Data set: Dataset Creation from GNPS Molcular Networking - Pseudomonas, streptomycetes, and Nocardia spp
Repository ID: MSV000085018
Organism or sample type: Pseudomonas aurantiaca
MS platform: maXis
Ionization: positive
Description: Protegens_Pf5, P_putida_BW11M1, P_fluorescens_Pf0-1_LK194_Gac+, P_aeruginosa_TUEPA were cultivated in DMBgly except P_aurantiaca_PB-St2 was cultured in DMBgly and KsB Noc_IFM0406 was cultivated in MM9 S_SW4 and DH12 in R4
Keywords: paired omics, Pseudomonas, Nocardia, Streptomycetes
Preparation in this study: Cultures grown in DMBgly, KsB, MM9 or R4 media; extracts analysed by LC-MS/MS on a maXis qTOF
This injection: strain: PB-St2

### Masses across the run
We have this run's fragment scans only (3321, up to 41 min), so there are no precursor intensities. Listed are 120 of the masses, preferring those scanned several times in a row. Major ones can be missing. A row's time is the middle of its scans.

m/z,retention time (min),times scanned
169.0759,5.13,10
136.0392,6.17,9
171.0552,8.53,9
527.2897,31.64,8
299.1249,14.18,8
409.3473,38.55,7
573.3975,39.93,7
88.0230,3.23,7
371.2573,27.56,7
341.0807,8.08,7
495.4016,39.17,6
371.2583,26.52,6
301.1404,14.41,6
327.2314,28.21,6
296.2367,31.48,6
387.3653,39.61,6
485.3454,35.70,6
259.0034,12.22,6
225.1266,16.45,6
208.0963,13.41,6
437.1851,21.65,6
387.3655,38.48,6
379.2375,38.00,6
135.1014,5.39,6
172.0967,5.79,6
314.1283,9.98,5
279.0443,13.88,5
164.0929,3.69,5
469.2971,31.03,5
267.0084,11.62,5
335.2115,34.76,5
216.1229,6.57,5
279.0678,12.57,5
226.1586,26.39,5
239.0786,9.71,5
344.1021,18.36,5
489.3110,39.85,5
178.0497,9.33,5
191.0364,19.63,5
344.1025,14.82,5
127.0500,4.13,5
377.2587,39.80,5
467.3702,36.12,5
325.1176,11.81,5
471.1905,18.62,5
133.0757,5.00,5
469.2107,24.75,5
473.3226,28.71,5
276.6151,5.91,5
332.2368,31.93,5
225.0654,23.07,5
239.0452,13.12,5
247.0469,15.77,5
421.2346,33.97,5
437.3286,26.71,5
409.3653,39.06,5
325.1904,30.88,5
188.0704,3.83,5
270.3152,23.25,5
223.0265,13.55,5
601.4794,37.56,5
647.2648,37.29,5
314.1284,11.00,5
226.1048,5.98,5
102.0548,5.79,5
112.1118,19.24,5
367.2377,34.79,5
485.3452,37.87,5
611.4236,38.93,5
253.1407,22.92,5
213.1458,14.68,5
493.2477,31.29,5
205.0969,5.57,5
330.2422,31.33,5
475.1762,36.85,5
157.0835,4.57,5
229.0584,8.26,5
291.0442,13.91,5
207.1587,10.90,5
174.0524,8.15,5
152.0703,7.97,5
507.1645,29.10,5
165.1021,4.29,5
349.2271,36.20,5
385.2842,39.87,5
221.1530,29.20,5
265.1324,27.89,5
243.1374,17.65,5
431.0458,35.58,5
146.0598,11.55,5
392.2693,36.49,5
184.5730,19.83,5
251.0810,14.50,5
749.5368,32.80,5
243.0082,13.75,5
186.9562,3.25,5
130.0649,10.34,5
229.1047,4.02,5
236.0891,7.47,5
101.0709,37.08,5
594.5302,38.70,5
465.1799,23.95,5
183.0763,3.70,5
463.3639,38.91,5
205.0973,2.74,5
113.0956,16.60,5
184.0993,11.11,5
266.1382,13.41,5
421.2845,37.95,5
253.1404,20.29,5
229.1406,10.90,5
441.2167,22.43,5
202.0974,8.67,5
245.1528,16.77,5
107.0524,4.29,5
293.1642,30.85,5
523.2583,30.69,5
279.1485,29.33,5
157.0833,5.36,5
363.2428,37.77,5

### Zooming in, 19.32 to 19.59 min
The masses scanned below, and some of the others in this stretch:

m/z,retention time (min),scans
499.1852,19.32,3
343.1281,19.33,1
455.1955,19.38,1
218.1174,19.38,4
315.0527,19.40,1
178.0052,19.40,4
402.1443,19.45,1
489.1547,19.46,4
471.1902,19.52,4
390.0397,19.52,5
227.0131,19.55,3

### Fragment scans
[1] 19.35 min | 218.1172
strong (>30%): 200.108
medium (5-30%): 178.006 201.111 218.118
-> Ion C13H16NO2+, likely [M+H]+ of C13H15NO2; structure open.
Fragment ions:
  218.118: C13H16NO2+ precursor
  200.108: C13H14NO+ loss of H2O
Ranked candidates for C13H15NO2 [M+H]+:
  4-(1H-indol-3-yl)-3-methylbutanoic acid, CC(CC(=O)O)Cc1c[nH]c2ccccc12 (0.07)
  1-hydroxy-1-(1H-indol-3-yl)-3-methylbutan-2-one, CC(C)C(=O)C(O)c1c[nH]c2ccccc12 (0.07)
  none of these (0.86)

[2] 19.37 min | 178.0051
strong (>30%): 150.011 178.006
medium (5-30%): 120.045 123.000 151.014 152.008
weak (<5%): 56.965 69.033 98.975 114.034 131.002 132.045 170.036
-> The ion is C9H5ClNO+.
Fragment ions:
  178.006: C9H5ClNO+ precursor
  150.011: C8H5ClN+ loss of CO
  123.000: C7H4Cl+ loss of C2HNO

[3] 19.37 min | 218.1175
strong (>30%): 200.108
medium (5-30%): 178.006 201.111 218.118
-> Ion C13H16NO2+, likely [M+H]+ of C13H15NO2; structure open.
Fragment ions:
  218.118: C13H16NO2+ precursor
  200.108: C13H14NO+ loss of H2O
Ranked candidates for C13H15NO2 [M+H]+:
  4-(1H-indol-3-yl)-3-methylbutanoic acid, CC(CC(=O)O)Cc1c[nH]c2ccccc12 (0.07)
  1-hydroxy-1-(1H-indol-3-yl)-3-methylbutan-2-one, CC(C)C(=O)C(O)c1c[nH]c2ccccc12 (0.07)
  none of these (0.86)

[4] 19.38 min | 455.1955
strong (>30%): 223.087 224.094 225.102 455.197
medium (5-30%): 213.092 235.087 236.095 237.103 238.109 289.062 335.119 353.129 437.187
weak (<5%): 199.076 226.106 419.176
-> Ranked ion formulas (unconfirmed): C28H27N2O4+, score 0.77. The first would be C28H26N2O4 as [M+H]+. Assuming C28H27N2O4+: peaks explained: 437.187 C28H25N2O3+, 419.176 C28H23N2O2+, 353.129 C23H17N2O2+, 335.119 C23H15N2O+, 289.062 C17H9N2O3+, 237.103 C15H13N2O+, 235.087 C15H11N2O+, 225.102 C14H13N2O+, 223.087 C14H11N2O+, 213.092 C14H13O2+, 199.076 C13H11O2+.

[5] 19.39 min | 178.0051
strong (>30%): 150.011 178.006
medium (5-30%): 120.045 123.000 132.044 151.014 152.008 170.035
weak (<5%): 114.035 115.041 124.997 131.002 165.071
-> The ion is C9H5ClNO+.
Fragment ions:
  178.006: C9H5ClNO+ precursor
  150.011: C8H5ClN+ loss of CO
  123.000: C7H4Cl+ loss of C2HNO

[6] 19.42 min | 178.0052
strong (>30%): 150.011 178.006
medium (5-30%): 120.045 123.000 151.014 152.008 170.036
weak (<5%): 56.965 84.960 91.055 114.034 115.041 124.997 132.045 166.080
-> The ion is C9H5ClNO+.
Fragment ions:
  178.006: C9H5ClNO+ precursor
  150.011: C8H5ClN+ loss of CO
  123.000: C7H4Cl+ loss of C2HNO

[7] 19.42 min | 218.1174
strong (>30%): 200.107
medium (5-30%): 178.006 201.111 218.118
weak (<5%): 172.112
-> Ion C13H16NO2+, likely [M+H]+ of C13H15NO2; structure open.
Fragment ions:
  218.118: C13H16NO2+ precursor
  200.107: C13H14NO+ loss of H2O
  172.112: C12H14N+ loss of CH2O2
Ranked candidates for C13H15NO2 [M+H]+:
  4-(1H-indol-3-yl)-3-methylbutanoic acid, CC(CC(=O)O)Cc1c[nH]c2ccccc12 (0.07)
  1-hydroxy-1-(1H-indol-3-yl)-3-methylbutan-2-one, CC(C)C(=O)C(O)c1c[nH]c2ccccc12 (0.07)
  none of these (0.86)

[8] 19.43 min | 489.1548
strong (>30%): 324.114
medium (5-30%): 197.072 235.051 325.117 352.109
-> Ion C29H21N4O4+, likely [M+H]+ of C29H20N4O4; structure open. Likely class: Benzene and substituted derivatives.
Fragment ions:
  352.109: C22H14N3O2+
  324.114: C21H14N3O+
  197.072: C12H9N2O+

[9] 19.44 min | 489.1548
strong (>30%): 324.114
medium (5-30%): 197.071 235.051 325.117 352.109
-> Ion C29H21N4O4+, likely [M+H]+ of C29H20N4O4; structure open. Likely class: Benzene and substituted derivatives.
Fragment ions:
  352.109: C22H14N3O2+
  324.114: C21H14N3O+
  197.071: C12H9N2O+

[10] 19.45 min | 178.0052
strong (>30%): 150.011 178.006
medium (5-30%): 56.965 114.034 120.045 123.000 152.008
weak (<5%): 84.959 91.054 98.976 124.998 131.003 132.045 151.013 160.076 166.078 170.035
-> The ion is C9H5ClNO+.
Fragment ions:
  178.006: C9H5ClNO+ precursor
  150.011: C8H5ClN+ loss of CO
  123.000: C7H4Cl+ loss of C2HNO

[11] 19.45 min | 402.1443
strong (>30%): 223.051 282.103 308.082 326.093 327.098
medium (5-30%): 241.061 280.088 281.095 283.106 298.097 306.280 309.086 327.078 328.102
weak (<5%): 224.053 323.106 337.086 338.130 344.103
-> Best ion formula, uncertain: C23H20N3O4+.
Fragment ions:
  344.103: C20H14N3O3+ loss of C3H6O
  338.130: C22H16N3O+ loss of CH2O2 + H2O
  327.078: C20H11N2O3+ loss of C3H9NO
  326.093: C20H12N3O2+ loss of C3H8O2
  298.097: C19H12N3O+
  282.103: C19H12N3+
  281.095: C19H11N3+•
  280.088: C19H10N3+
  241.061: C13H9N2O3+
  223.051: C13H7N2O2+

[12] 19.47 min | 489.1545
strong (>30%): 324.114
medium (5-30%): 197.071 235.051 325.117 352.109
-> Ion C29H21N4O4+, likely [M+H]+ of C29H20N4O4; structure open. Likely class: Benzene and substituted derivatives.
Fragment ions:
  352.109: C22H14N3O2+
  324.114: C21H14N3O+
  197.071: C12H9N2O+

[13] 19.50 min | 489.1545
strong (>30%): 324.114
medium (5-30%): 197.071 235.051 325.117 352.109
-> Ion C29H21N4O4+, likely [M+H]+ of C29H20N4O4; structure open. Likely class: Benzene and substituted derivatives.
Fragment ions:
  352.109: C22H14N3O2+
  324.114: C21H14N3O+
  197.071: C12H9N2O+

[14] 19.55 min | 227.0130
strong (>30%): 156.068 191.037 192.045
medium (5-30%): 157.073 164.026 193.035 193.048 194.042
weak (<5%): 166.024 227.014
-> [M+H]+ of C10H8Cl2N2, probably aminopyrrolnitrin, Nc1c(Cl)cccc1-c1c[nH]cc1Cl.
Fragment ions:
  227.014: C10H9Cl2N2+ precursor
  192.045: C10H9ClN2+•
  191.037: C10H8ClN2+ loss of HCl
  164.026: C9H7ClN+ loss of CH2ClN
Ranked candidates for C10H8Cl2N2 [M+H]+:
  aminopyrrolnitrin, Nc1c(Cl)cccc1-c1c[nH]cc1Cl (0.70)
  none of these (0.30)

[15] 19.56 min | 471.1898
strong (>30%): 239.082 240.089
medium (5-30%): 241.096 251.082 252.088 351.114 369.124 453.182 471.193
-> Ion C28H27N2O5+, likely [M+H]+ of C28H26N2O5; structure open.
Fragment ions:
  471.193: C28H27N2O5+ precursor
  453.182: C28H25N2O4+ loss of H2O
  369.124: C23H17N2O3+
  351.114: C23H15N2O2+
  251.082: C15H11N2O2+
  241.096: C14H13N2O2+
  240.089: C14H12N2O2+•
  239.082: C14H11N2O2+

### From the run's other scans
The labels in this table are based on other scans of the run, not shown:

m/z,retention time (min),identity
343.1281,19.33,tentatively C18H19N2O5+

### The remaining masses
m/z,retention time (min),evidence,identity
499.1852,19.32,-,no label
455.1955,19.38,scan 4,no label
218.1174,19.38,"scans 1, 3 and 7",probably C13H15NO2 [M+H]+
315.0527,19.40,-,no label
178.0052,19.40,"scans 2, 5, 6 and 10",C9H5ClNO+
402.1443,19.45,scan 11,tentatively C23H20N3O4+
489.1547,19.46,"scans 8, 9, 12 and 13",probably C29H20N4O4 [M+H]+
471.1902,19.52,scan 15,probably C28H26N2O5 [M+H]+
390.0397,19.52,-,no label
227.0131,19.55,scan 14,"likely aminopyrrolnitrin, C10H8Cl2N2 [M+H]+"